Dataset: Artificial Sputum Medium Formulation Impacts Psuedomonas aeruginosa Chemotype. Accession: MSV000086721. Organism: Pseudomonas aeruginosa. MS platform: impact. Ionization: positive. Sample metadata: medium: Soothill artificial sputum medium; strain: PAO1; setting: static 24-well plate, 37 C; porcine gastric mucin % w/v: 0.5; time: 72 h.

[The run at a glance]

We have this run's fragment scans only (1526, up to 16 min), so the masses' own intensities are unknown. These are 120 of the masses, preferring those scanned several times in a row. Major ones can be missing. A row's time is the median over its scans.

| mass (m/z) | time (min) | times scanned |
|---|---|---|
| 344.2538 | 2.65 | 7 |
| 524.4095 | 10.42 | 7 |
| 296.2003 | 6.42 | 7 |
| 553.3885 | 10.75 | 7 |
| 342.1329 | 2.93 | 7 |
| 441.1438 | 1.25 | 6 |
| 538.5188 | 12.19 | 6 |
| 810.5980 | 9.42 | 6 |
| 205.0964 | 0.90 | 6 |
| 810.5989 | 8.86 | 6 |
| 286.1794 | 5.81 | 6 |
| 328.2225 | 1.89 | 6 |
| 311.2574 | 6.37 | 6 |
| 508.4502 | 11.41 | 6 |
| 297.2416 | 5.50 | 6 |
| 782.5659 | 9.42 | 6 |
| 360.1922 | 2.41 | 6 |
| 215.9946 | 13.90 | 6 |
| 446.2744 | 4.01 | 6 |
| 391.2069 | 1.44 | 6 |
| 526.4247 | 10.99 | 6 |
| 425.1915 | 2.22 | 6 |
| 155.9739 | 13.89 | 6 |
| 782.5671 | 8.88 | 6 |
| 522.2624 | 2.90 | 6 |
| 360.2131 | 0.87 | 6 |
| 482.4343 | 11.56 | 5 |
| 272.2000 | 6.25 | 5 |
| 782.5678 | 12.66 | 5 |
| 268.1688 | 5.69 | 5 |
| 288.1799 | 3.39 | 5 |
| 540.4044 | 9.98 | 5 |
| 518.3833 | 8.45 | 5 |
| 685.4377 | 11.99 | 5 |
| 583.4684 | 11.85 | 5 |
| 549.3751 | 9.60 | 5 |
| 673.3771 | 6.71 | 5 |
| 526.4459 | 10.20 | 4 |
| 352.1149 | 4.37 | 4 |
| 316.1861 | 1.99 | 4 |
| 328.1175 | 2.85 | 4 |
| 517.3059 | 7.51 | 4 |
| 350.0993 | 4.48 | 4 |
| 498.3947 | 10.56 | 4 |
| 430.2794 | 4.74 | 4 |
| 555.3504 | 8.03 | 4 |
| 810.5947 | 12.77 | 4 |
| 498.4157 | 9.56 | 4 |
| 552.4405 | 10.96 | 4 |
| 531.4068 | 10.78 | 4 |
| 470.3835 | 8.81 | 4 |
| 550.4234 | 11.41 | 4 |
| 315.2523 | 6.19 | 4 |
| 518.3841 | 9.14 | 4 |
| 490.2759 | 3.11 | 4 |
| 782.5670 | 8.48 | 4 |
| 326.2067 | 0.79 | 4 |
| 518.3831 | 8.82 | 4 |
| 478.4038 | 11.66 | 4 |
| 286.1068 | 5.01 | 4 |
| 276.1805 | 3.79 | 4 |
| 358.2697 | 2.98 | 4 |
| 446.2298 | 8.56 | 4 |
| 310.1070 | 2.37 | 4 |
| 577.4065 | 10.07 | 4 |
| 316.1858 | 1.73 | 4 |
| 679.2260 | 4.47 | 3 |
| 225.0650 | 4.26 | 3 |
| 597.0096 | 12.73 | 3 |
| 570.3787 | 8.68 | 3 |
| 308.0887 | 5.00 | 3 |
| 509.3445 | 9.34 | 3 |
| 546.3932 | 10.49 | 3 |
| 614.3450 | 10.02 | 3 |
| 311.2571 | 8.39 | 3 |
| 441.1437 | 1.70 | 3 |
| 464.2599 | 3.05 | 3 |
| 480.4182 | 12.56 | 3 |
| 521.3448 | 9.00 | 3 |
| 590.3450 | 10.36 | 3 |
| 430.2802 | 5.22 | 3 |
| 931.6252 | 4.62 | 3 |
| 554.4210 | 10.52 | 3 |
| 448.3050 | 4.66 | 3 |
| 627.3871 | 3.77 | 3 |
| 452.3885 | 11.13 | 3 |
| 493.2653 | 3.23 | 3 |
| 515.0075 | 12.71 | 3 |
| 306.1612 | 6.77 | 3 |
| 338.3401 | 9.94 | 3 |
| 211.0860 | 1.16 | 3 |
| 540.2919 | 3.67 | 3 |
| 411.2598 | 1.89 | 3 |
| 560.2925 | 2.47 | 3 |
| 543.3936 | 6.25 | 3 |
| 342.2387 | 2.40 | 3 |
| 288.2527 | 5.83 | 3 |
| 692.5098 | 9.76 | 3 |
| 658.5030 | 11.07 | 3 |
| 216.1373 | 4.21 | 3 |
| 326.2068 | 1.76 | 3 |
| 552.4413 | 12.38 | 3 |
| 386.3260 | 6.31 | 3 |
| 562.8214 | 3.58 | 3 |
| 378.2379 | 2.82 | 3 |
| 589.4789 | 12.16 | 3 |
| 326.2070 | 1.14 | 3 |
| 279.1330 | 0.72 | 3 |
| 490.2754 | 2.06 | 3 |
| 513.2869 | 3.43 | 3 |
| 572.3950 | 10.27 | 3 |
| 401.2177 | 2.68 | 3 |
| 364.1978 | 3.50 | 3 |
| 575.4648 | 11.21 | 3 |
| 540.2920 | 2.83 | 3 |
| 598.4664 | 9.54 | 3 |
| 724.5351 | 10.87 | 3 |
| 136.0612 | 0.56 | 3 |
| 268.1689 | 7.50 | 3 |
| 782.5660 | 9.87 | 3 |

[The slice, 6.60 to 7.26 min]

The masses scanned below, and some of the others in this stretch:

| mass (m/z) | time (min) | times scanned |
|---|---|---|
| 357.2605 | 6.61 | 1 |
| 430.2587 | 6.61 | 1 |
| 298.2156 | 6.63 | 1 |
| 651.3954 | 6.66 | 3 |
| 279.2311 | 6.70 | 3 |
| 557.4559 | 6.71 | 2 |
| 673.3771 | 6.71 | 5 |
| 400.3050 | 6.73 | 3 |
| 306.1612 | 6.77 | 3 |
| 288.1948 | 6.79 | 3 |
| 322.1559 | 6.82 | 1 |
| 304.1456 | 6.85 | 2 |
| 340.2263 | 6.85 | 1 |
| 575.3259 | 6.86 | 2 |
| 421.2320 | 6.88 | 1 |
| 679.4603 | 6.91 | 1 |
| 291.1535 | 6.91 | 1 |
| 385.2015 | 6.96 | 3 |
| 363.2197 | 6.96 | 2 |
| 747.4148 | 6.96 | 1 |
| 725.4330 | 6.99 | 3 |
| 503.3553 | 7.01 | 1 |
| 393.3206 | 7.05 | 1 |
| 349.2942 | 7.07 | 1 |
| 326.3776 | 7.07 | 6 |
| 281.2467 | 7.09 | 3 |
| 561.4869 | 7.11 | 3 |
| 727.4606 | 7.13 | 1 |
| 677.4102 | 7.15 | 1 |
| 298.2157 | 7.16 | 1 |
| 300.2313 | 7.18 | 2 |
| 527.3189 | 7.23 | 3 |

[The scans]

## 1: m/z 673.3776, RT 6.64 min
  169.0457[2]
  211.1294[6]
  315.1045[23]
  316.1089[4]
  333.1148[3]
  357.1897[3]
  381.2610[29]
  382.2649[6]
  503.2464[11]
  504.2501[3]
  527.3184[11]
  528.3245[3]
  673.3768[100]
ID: Tentatively Rha-Rha-C10-C10, CCCCCCCC(CC(=O)O)OC(=O)CC(CCCCCCC)OC1OC(C)C(O)C(O)C1OC1OC(C)C(O)C(O)C1O or a related isomer (C32H58O13, [M+Na]+). Class: Fatty Acyls.
Peak formulas, by exact mass: 673.3768: C32H58NaO13+ (precursor); 527.3184: C26H48NaO9+; 333.1148: C12H22NaO9+; 315.1045: C12H20NaO8+; 211.1294: C10H20NaO3+

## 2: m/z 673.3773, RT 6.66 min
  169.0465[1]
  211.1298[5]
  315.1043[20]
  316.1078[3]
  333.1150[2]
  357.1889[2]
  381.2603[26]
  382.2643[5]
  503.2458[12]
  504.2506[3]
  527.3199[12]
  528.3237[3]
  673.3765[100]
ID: Tentatively Rha-Rha-C10-C10, CCCCCCCC(CC(=O)O)OC(=O)CC(CCCCCCC)OC1OC(C)C(O)C(O)C1OC1OC(C)C(O)C(O)C1O or a related isomer (C32H58O13, [M+Na]+). Class: Fatty Acyls.
Peak formulas, by exact mass: 673.3765: C32H58NaO13+ (precursor); 381.2603: C20H38NaO5+; 333.1150: C12H22NaO9+; 315.1043: C12H20NaO8+; 211.1298: C10H20NaO3+; 169.0465: C6H10NaO4+

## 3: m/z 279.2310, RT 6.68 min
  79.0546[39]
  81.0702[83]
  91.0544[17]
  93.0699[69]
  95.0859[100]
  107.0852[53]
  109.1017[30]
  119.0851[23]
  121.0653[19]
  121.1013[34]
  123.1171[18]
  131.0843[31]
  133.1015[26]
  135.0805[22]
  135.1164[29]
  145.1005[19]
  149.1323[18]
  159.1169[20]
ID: The ion is C18H31O2+. Class: Fatty Acyls.
Peak formulas, by exact mass: 149.1323: C11H17+; 145.1005: C11H13+; 135.1164: C10H15+; 135.0805: C9H11O+; 133.1015: C10H13+; 123.1171: C9H15+; 121.1013: C9H13+; 121.0653: C8H9O+; 119.0851: C9H11+; 109.1017: C8H13+; 107.0852: C8H11+; 95.0859: C7H11+; 93.0699: C7H9+; 91.0544: C7H7+; 81.0702: C6H9+; 79.0546: C6H7+

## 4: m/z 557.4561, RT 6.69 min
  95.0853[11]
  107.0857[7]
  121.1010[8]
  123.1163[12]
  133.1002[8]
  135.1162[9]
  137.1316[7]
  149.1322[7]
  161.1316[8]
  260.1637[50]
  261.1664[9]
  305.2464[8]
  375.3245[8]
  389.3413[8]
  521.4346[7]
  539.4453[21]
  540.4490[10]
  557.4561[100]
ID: Best ion formula, uncertain: C36H61O4+. A better scan would help confirm this.
Peak formulas, by exact mass: 557.4561: C36H61O4+ (precursor); 539.4453: C36H59O3+; 521.4346: C36H57O2+; 389.3413: C26H45O2+; 375.3245: C25H43O2+; 305.2464: C20H33O2+; 161.1316: C12H17+; 149.1322: C11H17+; 137.1316: C10H17+; 135.1162: C10H15+; 133.1002: C10H13+; 123.1163: C9H15+; 121.1010: C9H13+; 107.0857: C8H11+; 95.0853: C7H11+

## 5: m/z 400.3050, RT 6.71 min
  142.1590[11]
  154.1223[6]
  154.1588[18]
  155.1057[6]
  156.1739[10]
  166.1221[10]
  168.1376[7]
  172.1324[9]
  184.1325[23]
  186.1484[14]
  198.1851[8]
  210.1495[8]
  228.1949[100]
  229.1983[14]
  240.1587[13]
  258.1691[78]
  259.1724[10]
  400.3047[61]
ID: Formula candidates: C22H42NO5+, score 0.82. Under C22H42NO5+: assigned product ions: 258.1691 C13H24NO4+, 240.1587 C13H22NO3+, 228.1949 C13H26NO2+, 210.1495 C12H20NO2+, 198.1851 C12H24NO+, 186.1484 C10H20NO2+, 184.1325 C10H18NO2+, 172.1324 C9H18NO2+, 168.1376 C10H18NO+, 166.1221 C10H16NO+, 156.1739 C10H22N+, 155.1057 C9H15O2+, 154.1588 C10H20N+, 154.1223 C9H16NO+, 142.1590 C9H20N+.

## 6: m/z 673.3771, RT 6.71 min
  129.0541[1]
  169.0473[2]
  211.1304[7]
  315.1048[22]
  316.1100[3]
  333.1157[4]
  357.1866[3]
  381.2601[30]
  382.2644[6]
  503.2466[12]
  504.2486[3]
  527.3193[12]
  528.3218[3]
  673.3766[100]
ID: Tentatively Rha-Rha-C10-C10, CCCCCCCC(CC(=O)O)OC(=O)CC(CCCCCCC)OC1OC(C)C(O)C(O)C1OC1OC(C)C(O)C(O)C1O or a related isomer (C32H58O13, [M+Na]+). Class: Fatty Acyls.
Peak formulas, by exact mass: 673.3766: C32H58NaO13+ (precursor); 527.3193: C26H48NaO9+; 381.2601: C20H38NaO5+; 357.1866: C16H30NaO7+; 333.1157: C12H22NaO9+; 315.1048: C12H20NaO8+; 211.1304: C10H20NaO3+; 169.0473: C6H10NaO4+; 129.0541: C6H9O3+

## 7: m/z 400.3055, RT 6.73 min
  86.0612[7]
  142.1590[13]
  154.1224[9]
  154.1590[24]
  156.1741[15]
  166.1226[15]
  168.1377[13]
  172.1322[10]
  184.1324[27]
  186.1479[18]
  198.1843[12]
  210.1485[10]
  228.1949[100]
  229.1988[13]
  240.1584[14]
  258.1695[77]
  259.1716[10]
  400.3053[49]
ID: Formula candidates: C22H42NO5+, score 0.67. Under C22H42NO5+: assigned ions: 258.1695 C13H24NO4+, 240.1584 C13H22NO3+, 228.1949 C13H26NO2+, 210.1485 C12H20NO2+, 198.1843 C12H24NO+, 186.1479 C10H20NO2+, 184.1324 C10H18NO2+, 172.1322 C9H18NO2+, 168.1377 C10H18NO+, 166.1226 C10H16NO+, 156.1741 C10H22N+, 154.1590 C10H20N+, 154.1224 C9H16NO+, 142.1590 C9H20N+.

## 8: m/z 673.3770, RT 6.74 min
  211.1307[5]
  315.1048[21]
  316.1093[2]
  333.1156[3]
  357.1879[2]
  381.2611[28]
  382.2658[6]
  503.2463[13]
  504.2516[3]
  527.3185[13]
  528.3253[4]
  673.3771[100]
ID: Tentatively Rha-Rha-C10-C10, CCCCCCCC(CC(=O)O)OC(=O)CC(CCCCCCC)OC1OC(C)C(O)C(O)C1OC1OC(C)C(O)C(O)C1O or a related isomer (C32H58O13, [M+Na]+). Class: Fatty Acyls.
Peak formulas, by exact mass: 673.3771: C32H58NaO13+ (precursor); 527.3185: C26H48NaO9+; 357.1879: C16H30NaO7+; 333.1156: C12H22NaO9+; 315.1048: C12H20NaO8+; 211.1307: C10H20NaO3+

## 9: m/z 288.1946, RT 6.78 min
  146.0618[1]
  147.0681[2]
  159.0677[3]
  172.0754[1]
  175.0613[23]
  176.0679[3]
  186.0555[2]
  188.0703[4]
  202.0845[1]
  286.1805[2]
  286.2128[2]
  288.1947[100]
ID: The ion is C18H26NO2+. A better scan would help confirm this.

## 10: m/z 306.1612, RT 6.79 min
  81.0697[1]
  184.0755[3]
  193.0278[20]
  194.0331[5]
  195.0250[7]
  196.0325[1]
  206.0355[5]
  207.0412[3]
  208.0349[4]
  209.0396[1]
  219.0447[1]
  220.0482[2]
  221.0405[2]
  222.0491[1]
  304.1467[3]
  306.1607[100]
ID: C18H25ClNO+; most likely C18H24ClNO as [M+H]+. No structure assigned.

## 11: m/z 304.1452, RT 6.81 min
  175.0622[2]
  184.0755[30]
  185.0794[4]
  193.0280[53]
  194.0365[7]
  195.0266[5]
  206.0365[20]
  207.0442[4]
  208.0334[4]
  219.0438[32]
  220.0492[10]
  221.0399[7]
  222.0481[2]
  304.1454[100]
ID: Formula candidates: C17H23NO2P+, score 0.43; C18H23ClNO+, score 0.16.

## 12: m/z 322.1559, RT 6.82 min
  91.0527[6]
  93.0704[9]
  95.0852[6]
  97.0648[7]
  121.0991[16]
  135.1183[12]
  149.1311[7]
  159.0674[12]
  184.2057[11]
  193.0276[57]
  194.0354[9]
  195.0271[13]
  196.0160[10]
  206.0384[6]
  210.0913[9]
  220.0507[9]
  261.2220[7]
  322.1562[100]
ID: Formula candidates: C16H21FN3O3+, score 0.82; C17H25NO3P+, score 0.10. Top candidate: [M+H]+ of C16H20FN3O3. Under C16H21FN3O3+: fragment formulas: 220.0507 C10H7FN3O2+, 196.0160 C7H3FN3O3+, 194.0354 C8H5FN3O2+, 135.1183 C7H16FO+, 97.0648 C6H9O+, 95.0852 C7H11+.

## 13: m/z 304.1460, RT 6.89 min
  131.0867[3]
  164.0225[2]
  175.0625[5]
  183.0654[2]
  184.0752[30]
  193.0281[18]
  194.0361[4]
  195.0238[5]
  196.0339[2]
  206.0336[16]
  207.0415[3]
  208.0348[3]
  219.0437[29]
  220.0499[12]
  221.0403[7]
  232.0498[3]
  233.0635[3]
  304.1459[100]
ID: Formula candidates: C17H23NO2P+, score 0.14.

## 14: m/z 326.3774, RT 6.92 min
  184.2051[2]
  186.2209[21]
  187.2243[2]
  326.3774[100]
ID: Likely Didecyl-dimethylammonium, CCCCCCCCCC[N+](C)(C)CCCCCCCCCC or a close isomer (C22H48N, [M]+).
Peak formulas, by exact mass: 326.3774: C22H48N+ (precursor); 186.2209: C12H28N+; 184.2051: C12H26N+

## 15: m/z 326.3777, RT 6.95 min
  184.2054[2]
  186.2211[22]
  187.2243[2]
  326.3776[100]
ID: Likely Didecyl-dimethylammonium, CCCCCCCCCC[N+](C)(C)CCCCCCCCCC or a close isomer (C22H48N, [M]+). Class: Organonitrogen compounds.
Peak formulas, by exact mass: 326.3776: C22H48N+ (precursor); 186.2211: C12H28N+; 184.2054: C12H26N+

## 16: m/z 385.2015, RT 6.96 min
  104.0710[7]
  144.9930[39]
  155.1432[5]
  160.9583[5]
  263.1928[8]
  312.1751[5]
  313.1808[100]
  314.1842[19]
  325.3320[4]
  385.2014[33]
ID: Best ion formula, uncertain: C18H34NaO5S+. A better scan would help confirm this.
Peak formulas, by exact mass: 385.2014: C18H34NaO5S+ (precursor); 313.1808: C15H30NaO3S+; 155.1432: C10H19O+; 144.9930: C3H6NaO3S+

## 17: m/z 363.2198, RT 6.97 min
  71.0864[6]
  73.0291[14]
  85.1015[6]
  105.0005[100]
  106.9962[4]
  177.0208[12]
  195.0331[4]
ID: Fragments with one fitting formula: 85.1015 C6H13+, 73.0291 C3H5O2+.

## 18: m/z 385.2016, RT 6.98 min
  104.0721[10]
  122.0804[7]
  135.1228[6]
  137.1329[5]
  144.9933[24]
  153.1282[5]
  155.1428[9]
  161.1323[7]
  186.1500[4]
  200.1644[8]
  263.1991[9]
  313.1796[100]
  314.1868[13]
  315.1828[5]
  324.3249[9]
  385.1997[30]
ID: Best ion formula, uncertain: C18H34NaO5S+. A better scan would help confirm this.
Peak formulas, by exact mass: 385.1997: C18H34NaO5S+ (precursor); 313.1796: C15H30NaO3S+; 161.1323: C12H17+; 155.1428: C10H19O+; 153.1282: C10H17O+; 144.9933: C3H6NaO3S+; 137.1329: C10H17+

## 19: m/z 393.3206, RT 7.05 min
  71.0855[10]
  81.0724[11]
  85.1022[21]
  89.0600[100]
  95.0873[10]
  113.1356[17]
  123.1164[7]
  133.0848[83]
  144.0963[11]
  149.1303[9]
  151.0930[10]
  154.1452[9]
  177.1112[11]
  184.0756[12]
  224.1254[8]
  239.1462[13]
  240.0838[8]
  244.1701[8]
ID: C21H45O6+; most likely C21H44O6 as [M+H]+. No structure assigned. Class: Organooxygen compounds.
Chance of each structure for C21H44O6 [M+H]+: 2-[2-[2-[2-(2-undecoxyethoxy)ethoxy]ethoxy]ethoxy]ethanol, CCCCCCCCCCCOCCOCCOCCOCCOCCO 39%; CCCCCCCC(C)CCOCCOCCOCCOCCOCCO 6%; 3-[2-[2-(2-dodecoxyethoxy)ethoxy]ethoxy]propane-1,2-diol, CCCCCCCCCCCCOCCOCCOCCOCC(O)CO 6%; CCCCCCCCCC(C)OCCOCCOCCOCCOCCO 3%; other 46%
Peak formulas, by exact mass: 123.1164: C9H15+; 71.0855: C5H11+

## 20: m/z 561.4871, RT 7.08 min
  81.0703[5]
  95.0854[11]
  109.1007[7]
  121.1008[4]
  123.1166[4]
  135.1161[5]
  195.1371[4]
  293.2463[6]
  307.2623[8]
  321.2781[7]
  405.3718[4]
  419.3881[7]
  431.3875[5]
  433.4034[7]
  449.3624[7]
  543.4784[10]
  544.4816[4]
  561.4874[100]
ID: Best ion formula, uncertain: C36H65O4+. Class: Fatty Acyls.
Peak formulas, by exact mass: 561.4874: C36H65O4+ (precursor); 543.4784: C36H63O3+; 449.3624: C28H49O4+; 433.4034: C29H53O2+; 431.3875: C29H51O2+; 419.3881: C28H51O2+; 405.3718: C27H49O2+; 321.2781: C21H37O2+; 307.2623: C20H35O2+; 293.2463: C19H33O2+; 195.1371: C12H19O2+; 135.1161: C10H15+; 123.1166: C9H15+; 121.1008: C9H13+; 109.1007: C8H13+; 95.0854: C7H11+; 81.0703: C6H9+

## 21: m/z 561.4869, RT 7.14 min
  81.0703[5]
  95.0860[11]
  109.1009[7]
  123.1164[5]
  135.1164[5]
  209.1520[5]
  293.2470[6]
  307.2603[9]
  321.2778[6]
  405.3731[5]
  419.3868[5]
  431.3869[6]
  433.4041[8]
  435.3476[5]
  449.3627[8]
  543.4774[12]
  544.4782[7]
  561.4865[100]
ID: Best ion formula, uncertain: C36H65O4+. Class: Fatty Acyls.
Peak formulas, by exact mass: 561.4865: C36H65O4+ (precursor); 543.4774: C36H63O3+; 449.3627: C28H49O4+; 435.3476: C27H47O4+; 433.4041: C29H53O2+; 431.3869: C29H51O2+; 419.3868: C28H51O2+; 405.3731: C27H49O2+; 321.2778: C21H37O2+; 293.2470: C19H33O2+; 135.1164: C10H15+; 123.1164: C9H15+; 109.1009: C8H13+; 95.0860: C7H11+; 81.0703: C6H9+

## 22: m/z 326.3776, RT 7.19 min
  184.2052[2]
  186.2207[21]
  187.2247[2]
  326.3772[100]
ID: Likely Didecyl-dimethylammonium, CCCCCCCCCC[N+](C)(C)CCCCCCCCCC or a close isomer (C22H48N, [M]+). Class: Organonitrogen compounds.
Peak formulas, by exact mass: 326.3772: C22H48N+ (precursor); 186.2207: C12H28N+; 184.2052: C12H26N+

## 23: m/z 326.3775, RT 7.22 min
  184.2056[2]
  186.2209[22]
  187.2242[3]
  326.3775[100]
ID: Likely Didecyl-dimethylammonium, CCCCCCCCCC[N+](C)(C)CCCCCCCCCC or a close isomer (C22H48N, [M]+). Class: Organonitrogen compounds.
Peak formulas, by exact mass: 326.3775: C22H48N+ (precursor); 186.2209: C12H28N+; 184.2056: C12H26N+

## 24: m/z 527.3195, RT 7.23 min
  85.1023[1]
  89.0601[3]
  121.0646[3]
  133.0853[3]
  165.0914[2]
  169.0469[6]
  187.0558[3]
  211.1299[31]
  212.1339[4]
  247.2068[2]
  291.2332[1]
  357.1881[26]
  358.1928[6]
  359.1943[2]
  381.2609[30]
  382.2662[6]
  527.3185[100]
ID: Likely Rha-C10-C10, CCCCCCCC(CC(=O)O)OC(=O)CC(CCCCCCC)OC1OC(C)C(O)C(O)C1O or a close isomer (C26H48O9, [M+Na]+). Class: Fatty Acyls.
Peak formulas, by exact mass: 527.3185: C26H48NaO9+ (precursor); 381.2609: C20H38NaO5+; 357.1881: C16H30NaO7+; 211.1299: C10H20NaO3+; 169.0469: C6H10NaO4+; 165.0914: C10H13O2+; 133.0853: C6H13O3+; 121.0646: C8H9O+; 89.0601: C4H9O2+

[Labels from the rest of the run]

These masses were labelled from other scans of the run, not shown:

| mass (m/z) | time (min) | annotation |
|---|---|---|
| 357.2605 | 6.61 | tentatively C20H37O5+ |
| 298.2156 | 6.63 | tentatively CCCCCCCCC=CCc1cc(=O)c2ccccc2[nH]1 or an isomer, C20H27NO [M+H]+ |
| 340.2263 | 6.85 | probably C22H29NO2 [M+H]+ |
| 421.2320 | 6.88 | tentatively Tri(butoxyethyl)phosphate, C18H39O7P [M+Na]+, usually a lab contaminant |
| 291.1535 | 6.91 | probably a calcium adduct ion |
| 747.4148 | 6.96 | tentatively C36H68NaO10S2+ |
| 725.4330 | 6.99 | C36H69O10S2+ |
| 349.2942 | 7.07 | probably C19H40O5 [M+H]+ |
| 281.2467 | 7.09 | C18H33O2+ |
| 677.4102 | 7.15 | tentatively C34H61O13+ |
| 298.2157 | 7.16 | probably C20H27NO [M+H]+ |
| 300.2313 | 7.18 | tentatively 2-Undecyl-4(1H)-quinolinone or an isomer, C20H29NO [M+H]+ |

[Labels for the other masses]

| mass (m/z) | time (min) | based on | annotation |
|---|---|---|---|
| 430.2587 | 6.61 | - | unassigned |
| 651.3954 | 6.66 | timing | probably [M+H]+ of the molecule that gives 673.3771 (tentatively Rha-Rha-C10-C10 or an isomer) |
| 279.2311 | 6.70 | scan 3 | C18H31O2+ |
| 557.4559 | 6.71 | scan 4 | tentatively C36H61O4+ |
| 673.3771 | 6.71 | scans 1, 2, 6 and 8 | tentatively Rha-Rha-C10-C10 or an isomer, C32H58O13 [M+Na]+ |
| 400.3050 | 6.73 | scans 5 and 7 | unassigned |
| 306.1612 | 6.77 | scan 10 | probably C18H24ClNO [M+H]+ |
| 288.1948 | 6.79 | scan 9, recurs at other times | probably C18H26NO2+ (perhaps background, or a peak's tail) |
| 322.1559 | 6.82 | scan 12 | unassigned |
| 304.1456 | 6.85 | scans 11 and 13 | unassigned |
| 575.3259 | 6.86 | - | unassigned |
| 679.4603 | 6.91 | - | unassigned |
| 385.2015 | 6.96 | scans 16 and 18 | tentatively C18H34NaO5S+ |
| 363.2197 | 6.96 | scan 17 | unassigned |
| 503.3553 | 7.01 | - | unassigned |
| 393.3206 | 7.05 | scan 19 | probably C21H44O6 [M+H]+ |
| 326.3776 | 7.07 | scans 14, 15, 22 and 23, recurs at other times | likely Didecyl-dimethylammonium or an isomer, C22H48N [M]+, usually a lab contaminant (perhaps background, or a peak's tail) |
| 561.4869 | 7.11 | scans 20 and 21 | tentatively C36H65O4+ |
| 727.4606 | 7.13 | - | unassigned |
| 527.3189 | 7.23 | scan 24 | likely Rha-C10-C10 or an isomer, C26H48O9 [M+Na]+ |

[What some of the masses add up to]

- At 6.71 min, 2 masses probably come from one molecule, tentatively Rha-Rha-C10-C10 or an isomer (C32H58O13): 673.3771 [M+Na]+ and 651.3954 [M+H]+.